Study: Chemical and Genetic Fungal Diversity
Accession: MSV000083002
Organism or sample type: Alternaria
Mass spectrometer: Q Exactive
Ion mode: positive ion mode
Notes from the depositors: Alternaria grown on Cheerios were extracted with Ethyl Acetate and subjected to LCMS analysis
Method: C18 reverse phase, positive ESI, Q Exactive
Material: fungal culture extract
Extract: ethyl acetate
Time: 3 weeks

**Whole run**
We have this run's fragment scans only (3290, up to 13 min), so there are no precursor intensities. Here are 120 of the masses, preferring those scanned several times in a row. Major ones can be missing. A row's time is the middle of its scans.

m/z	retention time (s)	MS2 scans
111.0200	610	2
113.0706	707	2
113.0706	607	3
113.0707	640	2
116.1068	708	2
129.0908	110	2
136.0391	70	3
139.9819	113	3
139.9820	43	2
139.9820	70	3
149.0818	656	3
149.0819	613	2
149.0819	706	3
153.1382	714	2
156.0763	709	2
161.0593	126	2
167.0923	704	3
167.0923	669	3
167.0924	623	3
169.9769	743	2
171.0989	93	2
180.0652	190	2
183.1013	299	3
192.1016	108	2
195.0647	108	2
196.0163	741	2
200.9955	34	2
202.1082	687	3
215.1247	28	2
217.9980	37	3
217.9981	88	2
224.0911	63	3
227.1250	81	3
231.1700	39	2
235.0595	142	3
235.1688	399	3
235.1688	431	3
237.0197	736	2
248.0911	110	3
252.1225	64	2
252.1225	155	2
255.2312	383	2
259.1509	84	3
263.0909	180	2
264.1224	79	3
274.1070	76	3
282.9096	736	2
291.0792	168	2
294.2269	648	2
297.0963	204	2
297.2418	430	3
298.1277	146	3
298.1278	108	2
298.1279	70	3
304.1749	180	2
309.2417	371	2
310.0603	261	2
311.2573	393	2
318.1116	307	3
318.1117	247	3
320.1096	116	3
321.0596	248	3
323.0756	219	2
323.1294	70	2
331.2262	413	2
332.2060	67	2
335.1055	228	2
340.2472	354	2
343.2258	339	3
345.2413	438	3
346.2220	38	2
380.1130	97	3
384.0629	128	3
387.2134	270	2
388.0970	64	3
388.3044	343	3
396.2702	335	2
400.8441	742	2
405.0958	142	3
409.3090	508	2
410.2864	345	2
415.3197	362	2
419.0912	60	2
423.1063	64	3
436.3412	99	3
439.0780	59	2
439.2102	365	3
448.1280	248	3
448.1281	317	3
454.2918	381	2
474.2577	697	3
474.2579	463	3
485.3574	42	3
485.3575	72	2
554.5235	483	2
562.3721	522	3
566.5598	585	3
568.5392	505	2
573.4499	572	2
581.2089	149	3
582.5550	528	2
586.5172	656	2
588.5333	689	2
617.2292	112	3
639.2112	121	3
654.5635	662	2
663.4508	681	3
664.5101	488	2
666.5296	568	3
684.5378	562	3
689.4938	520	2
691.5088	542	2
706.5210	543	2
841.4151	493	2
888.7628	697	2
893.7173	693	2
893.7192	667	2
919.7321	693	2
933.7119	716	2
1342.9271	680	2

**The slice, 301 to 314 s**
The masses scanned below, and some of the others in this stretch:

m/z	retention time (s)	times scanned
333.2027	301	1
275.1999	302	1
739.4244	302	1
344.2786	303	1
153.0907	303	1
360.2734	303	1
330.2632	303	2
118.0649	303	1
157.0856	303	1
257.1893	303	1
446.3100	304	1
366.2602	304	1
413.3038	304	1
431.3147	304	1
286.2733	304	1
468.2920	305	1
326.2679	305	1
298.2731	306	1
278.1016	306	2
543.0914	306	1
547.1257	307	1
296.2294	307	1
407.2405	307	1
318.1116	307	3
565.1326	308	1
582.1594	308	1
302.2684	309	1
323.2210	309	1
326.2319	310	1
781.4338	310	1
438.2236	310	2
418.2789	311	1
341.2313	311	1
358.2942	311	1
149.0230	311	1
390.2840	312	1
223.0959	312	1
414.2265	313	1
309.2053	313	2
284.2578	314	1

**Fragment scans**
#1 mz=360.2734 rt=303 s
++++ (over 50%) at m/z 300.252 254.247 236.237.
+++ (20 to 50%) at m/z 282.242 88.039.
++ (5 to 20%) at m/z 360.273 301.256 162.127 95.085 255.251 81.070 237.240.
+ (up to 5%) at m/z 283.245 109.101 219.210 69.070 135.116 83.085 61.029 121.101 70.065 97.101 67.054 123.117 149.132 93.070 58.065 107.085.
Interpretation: Likely formula C19H37NO5 ([M+H]+, ion C19H38NO5+). Estimated probability 0.85.
Peak assignments: 81.070: C6H9+; 88.039: C3H6NO2+; 95.085: C7H11+; 109.101: C8H13+; 162.127: C11H16N+; 236.237: C16H30N+; 254.247: C16H32NO+; 282.242: C17H32NO2+; 300.252: C17H34NO3+; 360.273: C19H38NO5+ precursor

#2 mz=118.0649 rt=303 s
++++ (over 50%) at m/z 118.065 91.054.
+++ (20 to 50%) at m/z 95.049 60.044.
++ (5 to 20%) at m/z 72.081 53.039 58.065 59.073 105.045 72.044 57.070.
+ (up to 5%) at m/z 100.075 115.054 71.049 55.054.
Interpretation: Ion formula C8H8N+; adduct and structure open. Estimated probability 1.00.
Peak assignments: 53.039: C4H5+; 91.054: C7H7+; 118.065: C8H8N+ precursor

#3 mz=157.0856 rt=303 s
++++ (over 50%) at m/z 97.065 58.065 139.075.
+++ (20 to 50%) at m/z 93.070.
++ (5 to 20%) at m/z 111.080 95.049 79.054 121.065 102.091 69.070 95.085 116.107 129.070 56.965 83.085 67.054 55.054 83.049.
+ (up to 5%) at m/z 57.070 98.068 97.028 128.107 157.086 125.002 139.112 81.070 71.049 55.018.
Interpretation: Likely formula C8H12O3 ([M+H]+, ion C8H13O3+). Estimated probability 0.85.
Structure candidates for C8H12O3 [M+H]+, most likely first: 7% 6-(2-oxopropyl)oxan-2-one, CC(=O)CC1CCCC(=O)O1; 7% 5-butanoyloxolan-2-one, CCCC(=O)C1CCC(=O)O1; 4% 3-(3-oxobutyl)oxolan-2-one, CC(=O)CCC1CCOC1=O; 82% not listed
Peak assignments: 55.054: C4H7+; 57.070: C4H9+; 67.054: C5H7+; 69.070: C5H9+; 79.054: C6H7+; 83.049: C5H7O+; 83.085: C6H11+; 93.070: C7H9+; 95.049: C6H7O+; 95.085: C7H11+; 97.028: C5H5O2+; 97.065: C6H9O+; 111.080: C7H11O+; 121.065: C8H9O+; 139.075: C8H11O2+; 157.086: C8H13O3+ precursor

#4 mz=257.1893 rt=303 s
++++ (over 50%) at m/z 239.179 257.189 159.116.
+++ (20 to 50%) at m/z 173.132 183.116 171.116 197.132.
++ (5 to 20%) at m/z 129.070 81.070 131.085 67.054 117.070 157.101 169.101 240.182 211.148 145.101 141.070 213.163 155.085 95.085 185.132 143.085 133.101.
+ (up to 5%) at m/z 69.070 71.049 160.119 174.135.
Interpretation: Ion formula C18H25O+; adduct and structure open. Estimated probability 1.00.
Peak assignments: 67.054: C5H7+; 69.070: C5H9+; 81.070: C6H9+; 95.085: C7H11+; 117.070: C9H9+; 129.070: C10H9+; 131.085: C10H11+; 133.101: C10H13+; 141.070: C11H9+; 143.085: C11H11+; 145.101: C11H13+; 155.085: C12H11+; 157.101: C12H13+; 159.116: C12H15+; 169.101: C13H13+; 171.116: C13H15+; 173.132: C13H17+; 183.116: C14H15+; 185.132: C14H17+; 197.132: C15H17+; 211.148: C16H19+; 213.163: C16H21+; 239.179: C18H23+; 257.189: C18H25O+ precursor

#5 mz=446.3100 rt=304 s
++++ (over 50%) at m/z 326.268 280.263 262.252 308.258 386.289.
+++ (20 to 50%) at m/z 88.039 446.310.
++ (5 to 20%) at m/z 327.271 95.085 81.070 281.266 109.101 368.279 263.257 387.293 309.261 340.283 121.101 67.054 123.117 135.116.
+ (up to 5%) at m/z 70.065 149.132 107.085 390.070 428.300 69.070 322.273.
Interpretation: Likely formula C23H43NO7 ([M+H]+, ion C23H44NO7+). Estimated probability 0.78.
Peak assignments: 67.054: C5H7+; 70.065: C4H8N+; 81.070: C6H9+; 88.039: C3H6NO2+; 95.085: C7H11+; 107.085: C8H11+; 109.101: C8H13+; 123.117: C9H15+; 135.116: C10H15+; 149.132: C11H17+; 262.252: C18H32N+; 280.263: C18H34NO+; 308.258: C19H34NO2+; 326.268: C19H36NO3+; 340.283: C20H38NO3+; 368.279: C21H38NO4+; 386.289: C21H40NO5+; 446.310: C23H44NO7+ precursor

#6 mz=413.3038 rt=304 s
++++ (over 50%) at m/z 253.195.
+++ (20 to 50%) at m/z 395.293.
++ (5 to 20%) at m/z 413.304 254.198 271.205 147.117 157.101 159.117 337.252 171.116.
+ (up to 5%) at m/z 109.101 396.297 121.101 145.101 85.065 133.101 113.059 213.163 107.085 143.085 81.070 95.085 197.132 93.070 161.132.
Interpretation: Level 3: related to the [M+H-H2O]+ ion of diosgenin, CC1CCC2(OC1)OC1CC3C4CC=C5CC(O)CCC5(C)C4CCC3(C)C1C2C, with +O (+15.9949 Da). Ion formula C27H41O3+. The link is tentative.
Peak assignments: 81.070: C6H9+; 93.070: C7H9+; 95.085: C7H11+; 107.085: C8H11+; 109.101: C8H13+; 133.101: C10H13+; 143.085: C11H11+; 145.101: C11H13+; 147.117: C11H15+; 157.101: C12H13+; 159.117: C12H15+; 161.132: C12H17+; 171.116: C13H15+; 213.163: C16H21+; 253.195: C19H25+; 271.205: C19H27O+; 395.293: C27H39O2+; 413.304: C27H41O3+ precursor

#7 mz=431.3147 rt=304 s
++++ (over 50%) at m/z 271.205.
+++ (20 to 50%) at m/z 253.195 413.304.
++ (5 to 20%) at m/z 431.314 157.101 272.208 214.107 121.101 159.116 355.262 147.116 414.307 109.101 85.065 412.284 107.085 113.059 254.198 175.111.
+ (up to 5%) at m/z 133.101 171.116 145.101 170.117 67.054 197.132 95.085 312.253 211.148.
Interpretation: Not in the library, but it fragments like diosgenin (CC1CCC2(OC1)OC1CC3C4CC=C5CC(O)CCC5(C)C4CCC3(C)C1C2C) offset by +15.9949 = +O. That gives C27H42O4 ([M+H]+). The link is tentative.
Peak assignments: 95.085: C7H11+; 107.085: C8H11+; 109.101: C8H13+; 133.101: C10H13+; 145.101: C11H13+; 147.116: C11H15+; 157.101: C12H13+; 159.116: C12H15+; 171.116: C13H15+; 175.111: C12H15O+; 197.132: C15H17+; 211.148: C16H19+; 253.195: C19H25+; 271.205: C19H27O+; 431.314: C27H43O4+ precursor

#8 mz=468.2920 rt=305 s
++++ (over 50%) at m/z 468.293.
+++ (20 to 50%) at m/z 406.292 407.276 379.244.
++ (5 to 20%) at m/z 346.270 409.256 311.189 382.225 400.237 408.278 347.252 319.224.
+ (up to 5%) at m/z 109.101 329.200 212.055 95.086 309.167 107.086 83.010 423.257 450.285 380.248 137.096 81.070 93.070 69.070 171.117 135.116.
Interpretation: Comes out with scan 5, and together they fit one molecule, C23H43NO7, as [M+H]+ there and [M+Na]+ here. That would make the ion C23H43NNaO7+.
Peak assignments: 83.010: C2H4NaO2+; 95.086: C7H11+; 107.086: C8H11+; 109.101: C8H13+; 137.096: C9H13O+; 212.055: C9H10NO5+; 309.167: C15H26NaO5+; 319.224: C18H32NaO3+; 346.270: C20H37NNaO2+; 379.244: C20H36NaO5+; 406.292: C22H41NNaO4+; 407.276: C22H40NaO5+; 409.256: C21H38NaO6+; 468.293: C23H43NNaO7+ precursor

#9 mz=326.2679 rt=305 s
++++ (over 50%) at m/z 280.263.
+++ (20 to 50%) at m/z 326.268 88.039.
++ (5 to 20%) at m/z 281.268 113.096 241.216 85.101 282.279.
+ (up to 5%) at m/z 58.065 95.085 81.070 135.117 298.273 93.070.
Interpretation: Ion formula C19H36NO3+; adduct and structure open. Estimated probability 1.00.
Peak assignments: 58.065: C3H8N+; 85.101: C6H13+; 88.039: C3H6NO2+; 95.085: C7H11+; 113.096: C7H13O+; 241.216: C15H29O2+; 280.263: C18H34NO+; 282.279: C18H36NO+; 326.268: C19H36NO3+ precursor

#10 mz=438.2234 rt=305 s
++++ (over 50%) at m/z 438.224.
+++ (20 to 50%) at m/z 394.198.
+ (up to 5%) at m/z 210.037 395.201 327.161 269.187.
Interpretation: Likely formula C24H33NO5 ([M+Na]+, ion C24H33NNaO5+). Estimated probability 0.96.
Peak assignments: 210.037: C7H9NNaO5+; 394.198: C22H29NNaO4+; 438.224: C24H33NNaO5+ precursor

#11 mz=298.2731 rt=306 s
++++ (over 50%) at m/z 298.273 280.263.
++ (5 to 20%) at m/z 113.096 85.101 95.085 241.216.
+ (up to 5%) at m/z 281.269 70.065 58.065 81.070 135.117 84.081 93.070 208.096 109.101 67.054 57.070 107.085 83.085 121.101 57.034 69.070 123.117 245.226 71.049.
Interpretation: Ion formula C18H36NO2+; adduct and structure open. Estimated probability 0.99.
Peak assignments: 58.065: C3H8N+; 70.065: C4H8N+; 81.070: C6H9+; 84.081: C5H10N+; 85.101: C6H13+; 95.085: C7H11+; 113.096: C7H13O+; 135.117: C10H15+; 241.216: C15H29O2+; 280.263: C18H34NO+; 298.273: C18H36NO2+ precursor

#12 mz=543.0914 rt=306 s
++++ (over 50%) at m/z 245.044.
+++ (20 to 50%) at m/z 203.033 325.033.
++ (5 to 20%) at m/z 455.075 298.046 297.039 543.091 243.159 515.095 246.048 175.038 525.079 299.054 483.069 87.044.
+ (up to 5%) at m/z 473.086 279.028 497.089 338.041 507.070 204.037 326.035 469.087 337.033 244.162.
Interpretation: Likely formula C29H18O11 ([M+H]+, ion C29H19O11+). Estimated probability 0.89.
Peak assignments: 175.038: C10H7O3+; 203.033: C11H7O4+; 245.044: C13H9O5+; 297.039: C16H9O6+; 298.046: C16H10O6+•; 299.054: C16H11O6+; 325.033: C17H9O7+; 455.075: C26H15O8+; 473.086: C26H17O9+; 483.069: C27H15O9+; 515.095: C28H19O10+; 525.079: C29H17O10+; 543.091: C29H19O11+ precursor

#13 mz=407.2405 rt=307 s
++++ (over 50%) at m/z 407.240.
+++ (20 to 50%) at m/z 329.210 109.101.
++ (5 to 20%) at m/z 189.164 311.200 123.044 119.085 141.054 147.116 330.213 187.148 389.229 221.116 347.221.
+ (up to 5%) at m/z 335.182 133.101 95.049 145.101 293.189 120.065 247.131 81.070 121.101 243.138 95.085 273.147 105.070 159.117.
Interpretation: Likely formula C23H34O6 ([M+H]+, ion C23H35O6+). Estimated probability 0.93. Class: Prenol lipids.
Peak assignments: 81.070: C6H9+; 95.049: C6H7O+; 95.085: C7H11+; 105.070: C8H9+; 109.101: C8H13+; 119.085: C9H11+; 123.044: C7H7O2+; 133.101: C10H13+; 141.054: C7H9O3+; 145.101: C11H13+; 147.116: C11H15+; 159.117: C12H15+; 187.148: C14H19+; 189.164: C14H21+; 221.116: C13H17O3+; 243.138: C16H19O2+; 273.147: C17H21O3+; 293.189: C21H25O+; 311.200: C21H27O2+; 329.210: C21H29O3+; 347.221: C21H31O4+; 407.240: C23H35O6+ precursor

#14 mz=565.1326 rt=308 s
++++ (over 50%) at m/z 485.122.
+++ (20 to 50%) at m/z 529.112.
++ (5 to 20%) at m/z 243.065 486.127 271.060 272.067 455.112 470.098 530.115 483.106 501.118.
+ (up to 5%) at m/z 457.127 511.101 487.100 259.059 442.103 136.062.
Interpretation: Likely formula C29H24O12 ([M+H]+, ion C29H25O12+). Estimated probability 0.99.
Structure candidates for C29H24O12 [M+H]+, most likely first: 13% COc1cc(O)c(C(=O)O)c(-c2c(C)cc(O)c(O)c2-c2c(O)c(O)cc(C)c2-c2cc(O)cc(O)c2C(=O)O)c1 (in silico); 87% not listed
Peak assignments: 243.065: C14H11O4+; 271.060: C15H11O5+; 455.112: C27H19O7+; 483.106: C28H19O8+; 485.122: C28H21O8+; 501.118: C28H21O9+; 529.112: C29H21O10+

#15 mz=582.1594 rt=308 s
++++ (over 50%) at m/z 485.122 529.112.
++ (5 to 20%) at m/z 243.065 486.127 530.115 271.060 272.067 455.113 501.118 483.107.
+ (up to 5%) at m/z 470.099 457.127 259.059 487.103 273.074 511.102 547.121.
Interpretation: Appears at about the same time as scan 14, and together they fit one molecule, C29H24O12, as [M+H]+ there and [M+NH4]+ here. That would make the ion C29H28NO12+.
Peak assignments: 243.065: C14H11O4+; 271.060: C15H11O5+; 455.113: C27H19O7+; 483.107: C28H19O8+; 485.122: C28H21O8+; 501.118: C28H21O9+; 529.112: C29H21O10+

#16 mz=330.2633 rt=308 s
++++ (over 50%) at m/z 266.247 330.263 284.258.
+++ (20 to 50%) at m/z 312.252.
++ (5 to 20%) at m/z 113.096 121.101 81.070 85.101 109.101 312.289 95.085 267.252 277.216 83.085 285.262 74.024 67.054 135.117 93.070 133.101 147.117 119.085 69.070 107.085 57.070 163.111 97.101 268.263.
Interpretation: Ion formula C18H36NO4+; adduct and structure open. Estimated probability 1.00.
Peak assignments: 57.070: C4H9+; 67.054: C5H7+; 69.070: C5H9+; 74.024: C2H4NO2+; 81.070: C6H9+; 83.085: C6H11+; 85.101: C6H13+; 93.070: C7H9+; 95.085: C7H11+; 97.101: C7H13+; 107.085: C8H11+; 109.101: C8H13+; 113.096: C7H13O+; 119.085: C9H11+; 133.101: C10H13+; 135.117: C10H15+; 147.117: C11H15+; 163.111: C11H15O+; 266.247: C17H32NO+; 268.263: C17H34NO+; 277.216: C18H29O2+; 284.258: C17H34NO2+; 312.252: C18H34NO3+; 330.263: C18H36NO4+ precursor

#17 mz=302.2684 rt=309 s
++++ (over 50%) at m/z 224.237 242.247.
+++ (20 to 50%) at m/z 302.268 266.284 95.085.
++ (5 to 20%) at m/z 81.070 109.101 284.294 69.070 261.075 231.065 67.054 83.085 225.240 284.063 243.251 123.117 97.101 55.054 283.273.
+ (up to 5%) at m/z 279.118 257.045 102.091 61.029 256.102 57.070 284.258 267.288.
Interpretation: Likely formula C17H35NO3 ([M+H]+, ion C17H36NO3+). Estimated probability 0.94.
Peak assignments: 55.054: C4H7+; 67.054: C5H7+; 69.070: C5H9+; 81.070: C6H9+; 83.085: C6H11+; 95.085: C7H11+; 97.101: C7H13+; 109.101: C8H13+; 123.117: C9H15+; 224.237: C15H30N+; 242.247: C15H32NO+; 302.268: C17H36NO3+ precursor

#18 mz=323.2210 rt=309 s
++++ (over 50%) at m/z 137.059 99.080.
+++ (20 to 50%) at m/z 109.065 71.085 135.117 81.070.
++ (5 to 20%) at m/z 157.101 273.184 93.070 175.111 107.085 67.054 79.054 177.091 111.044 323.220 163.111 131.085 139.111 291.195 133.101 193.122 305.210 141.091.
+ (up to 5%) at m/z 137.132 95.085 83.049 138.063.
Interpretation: Ion formula C19H31O4+; adduct and structure open. Estimated probability 0.99.
Peak assignments: 67.054: C5H7+; 71.085: C5H11+; 79.054: C6H7+; 81.070: C6H9+; 83.049: C5H7O+; 93.070: C7H9+; 95.085: C7H11+; 99.080: C6H11O+; 107.085: C8H11+; 109.065: C7H9O+; 111.044: C6H7O2+; 131.085: C10H11+; 133.101: C10H13+; 135.117: C10H15+; 137.059: C8H9O2+; 137.132: C10H17+; 139.111: C9H15O+; 141.091: C8H13O2+; 157.101: C12H13+; 163.111: C11H15O+; 175.111: C12H15O+; 177.091: C11H13O2+; 193.122: C12H17O2+; 273.184: C18H25O2+; 291.195: C18H27O3+; 305.210: C19H29O3+; 323.220: C19H31O4+ precursor

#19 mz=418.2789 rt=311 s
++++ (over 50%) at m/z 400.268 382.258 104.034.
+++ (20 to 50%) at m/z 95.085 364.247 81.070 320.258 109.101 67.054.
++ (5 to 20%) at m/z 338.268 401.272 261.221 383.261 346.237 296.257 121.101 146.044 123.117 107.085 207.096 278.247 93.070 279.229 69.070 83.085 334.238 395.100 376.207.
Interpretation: Likely formula C21H39NO7 ([M+H]+, ion C21H40NO7+). Estimated probability 0.94.
Structure candidates for C21H39NO7 [M+H]+, most likely first: 20% Sphingofungin E, CCCCCCC(=O)CCCCCCC=CC(O)C(O)C(O)C(N)(CO)C(=O)O; 80% not listed
Peak assignments: 67.054: C5H7+; 69.070: C5H9+; 81.070: C6H9+; 83.085: C6H11+; 93.070: C7H9+; 95.085: C7H11+; 104.034: C3H6NO3+; 107.085: C8H11+; 109.101: C8H13+; 123.117: C9H15+; 146.044: C5H8NO4+; 261.221: C18H29O+; 278.247: C18H32NO+; 296.257: C18H34NO2+; 320.258: C20H34NO2+; 334.238: C20H32NO3+; 338.268: C20H36NO3+; 346.237: C21H32NO3+; 364.247: C21H34NO4+; 382.258: C21H36NO5+; 400.268: C21H38NO6+

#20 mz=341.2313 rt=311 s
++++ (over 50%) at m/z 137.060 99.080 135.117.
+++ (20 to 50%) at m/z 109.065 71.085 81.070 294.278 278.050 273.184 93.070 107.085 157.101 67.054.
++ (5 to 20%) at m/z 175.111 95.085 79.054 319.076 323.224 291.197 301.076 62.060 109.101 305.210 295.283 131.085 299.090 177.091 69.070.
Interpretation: Ion formula C19H33O5+; adduct and structure open. Estimated probability 1.00.
Peak assignments: 67.054: C5H7+; 69.070: C5H9+; 71.085: C5H11+; 79.054: C6H7+; 81.070: C6H9+; 93.070: C7H9+; 95.085: C7H11+; 99.080: C6H11O+; 107.085: C8H11+; 109.065: C7H9O+; 109.101: C8H13+; 131.085: C10H11+; 135.117: C10H15+; 137.060: C8H9O2+; 157.101: C12H13+; 175.111: C12H15O+; 177.091: C11H13O2+; 273.184: C18H25O2+; 305.210: C19H29O3+

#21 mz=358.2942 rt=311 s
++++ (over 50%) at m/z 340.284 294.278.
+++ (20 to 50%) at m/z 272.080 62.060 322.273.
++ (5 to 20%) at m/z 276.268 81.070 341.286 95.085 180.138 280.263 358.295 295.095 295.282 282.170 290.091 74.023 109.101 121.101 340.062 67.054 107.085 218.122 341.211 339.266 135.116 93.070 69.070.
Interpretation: Ion formula C20H40NO4+; adduct and structure open. Estimated probability 0.97.
Peak assignments: 62.060: C2H8NO+; 67.054: C5H7+; 69.070: C5H9+; 74.023: C2H4NO2+; 81.070: C6H9+; 93.070: C7H9+; 95.085: C7H11+; 107.085: C8H11+; 109.101: C8H13+; 135.116: C10H15+; 180.138: C11H18NO+; 276.268: C19H34N+; 280.263: C18H34NO+; 294.278: C19H36NO+; 322.273: C20H36NO2+; 340.284: C20H38NO3+; 358.295: C20H40NO4+ precursor

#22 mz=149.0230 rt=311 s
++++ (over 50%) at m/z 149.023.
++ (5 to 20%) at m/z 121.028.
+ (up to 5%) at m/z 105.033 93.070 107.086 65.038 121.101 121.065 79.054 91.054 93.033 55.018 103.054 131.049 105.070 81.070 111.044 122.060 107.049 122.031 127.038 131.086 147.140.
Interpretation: Ion formula C8H5O3+; adduct and structure open. Possibly formed in the source. Estimated probability 1.00.
Peak assignments: 65.038: C5H5+; 93.033: C6H5O+; 105.033: C7H5O+; 121.028: C7H5O2+; 149.023: C8H5O3+ precursor

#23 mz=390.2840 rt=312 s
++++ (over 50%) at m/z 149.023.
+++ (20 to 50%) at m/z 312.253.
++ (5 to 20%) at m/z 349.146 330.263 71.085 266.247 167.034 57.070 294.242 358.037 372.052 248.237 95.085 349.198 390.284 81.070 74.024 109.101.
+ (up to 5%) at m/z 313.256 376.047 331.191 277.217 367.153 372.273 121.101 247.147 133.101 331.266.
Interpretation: Likely formula C20H39NO6 ([M+H]+, ion C20H40NO6+). Estimated probability 0.95.
Peak assignments: 57.070: C4H9+; 71.085: C5H11+; 74.024: C2H4NO2+; 81.070: C6H9+; 95.085: C7H11+; 109.101: C8H13+; 149.023: C8H5O3+; 167.034: C8H7O4+; 248.237: C17H30N+; 266.247: C17H32NO+; 294.242: C18H32NO2+; 312.253: C18H34NO3+; 330.263: C18H36NO4+; 390.284: C20H40NO6+ precursor

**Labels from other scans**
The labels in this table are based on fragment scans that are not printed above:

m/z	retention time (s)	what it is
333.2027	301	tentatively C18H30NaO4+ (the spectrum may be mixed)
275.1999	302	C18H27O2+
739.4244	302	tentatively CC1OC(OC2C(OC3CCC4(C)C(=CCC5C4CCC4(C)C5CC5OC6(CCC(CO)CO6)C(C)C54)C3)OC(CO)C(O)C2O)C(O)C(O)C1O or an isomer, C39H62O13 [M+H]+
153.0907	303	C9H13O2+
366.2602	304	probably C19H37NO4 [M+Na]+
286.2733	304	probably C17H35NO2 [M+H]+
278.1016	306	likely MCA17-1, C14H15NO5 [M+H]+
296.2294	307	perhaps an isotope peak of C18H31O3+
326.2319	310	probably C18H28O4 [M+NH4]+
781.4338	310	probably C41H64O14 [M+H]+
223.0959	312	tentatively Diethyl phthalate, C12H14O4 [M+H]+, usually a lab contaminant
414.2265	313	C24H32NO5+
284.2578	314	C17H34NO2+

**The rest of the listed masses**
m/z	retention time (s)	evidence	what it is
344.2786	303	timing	probably [M+H]+ of the molecule that gives 366.2602 (C19H37NO4)
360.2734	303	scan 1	probably C19H37NO5 [M+H]+
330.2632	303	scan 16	C18H36NO4+
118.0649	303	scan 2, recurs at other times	C8H8N+ (perhaps background, or a peak's tail)
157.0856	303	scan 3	probably C8H12O3 [M+H]+
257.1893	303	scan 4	C18H25O+
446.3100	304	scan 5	probably C23H43NO7 [M+H]+
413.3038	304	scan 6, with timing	probably [M+H-H2O]+ of the molecule that gives 431.3147 (C27H42O4)
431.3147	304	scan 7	probably C27H42O4 [M+H]+
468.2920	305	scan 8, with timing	probably [M+Na]+ of the molecule that gives 446.3100 (C23H43NO7)
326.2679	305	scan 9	C19H36NO3+
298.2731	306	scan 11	C18H36NO2+
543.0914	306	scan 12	probably C29H18O11 [M+H]+
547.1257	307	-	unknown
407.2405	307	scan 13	probably C23H34O6 [M+H]+
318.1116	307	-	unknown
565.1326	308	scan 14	probably C29H24O12 [M+H]+
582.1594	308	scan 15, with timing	probably [M+NH4]+ of the molecule that gives 565.1326 (C29H24O12)
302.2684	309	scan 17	probably C17H35NO3 [M+H]+
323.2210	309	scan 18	C19H31O4+
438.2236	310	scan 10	probably C24H33NO5 [M+Na]+
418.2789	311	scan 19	probably C21H39NO7 [M+H]+
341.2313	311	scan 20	C19H33O5+
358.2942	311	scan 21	C20H40NO4+
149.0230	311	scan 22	C8H5O3+
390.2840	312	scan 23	probably C20H39NO6 [M+H]+
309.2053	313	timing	probably [M+H]+ of the molecule that gives 326.2319 (C18H28O4)

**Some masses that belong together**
- At 304 s, 2 masses probably come from one molecule, C23H43NO7: 446.3100 [M+H]+ and 468.2920 [M+Na]+.
- At 304 s, 2 masses probably come from one molecule, C19H37NO4: 366.2602 [M+Na]+ and 344.2786 [M+H]+.
- At 304 s, 2 masses probably come from one molecule, C27H42O4: 431.3147 [M+H]+ and 413.3038 [M+H-H2O]+.
- At 308 s, 2 masses probably come from one molecule, C29H24O12: 565.1326 [M+H]+ and 582.1594 [M+NH4]+.
- At 310 s, 2 masses probably come from one molecule, C18H28O4: 326.2319 [M+NH4]+ and 309.2053 [M+H]+.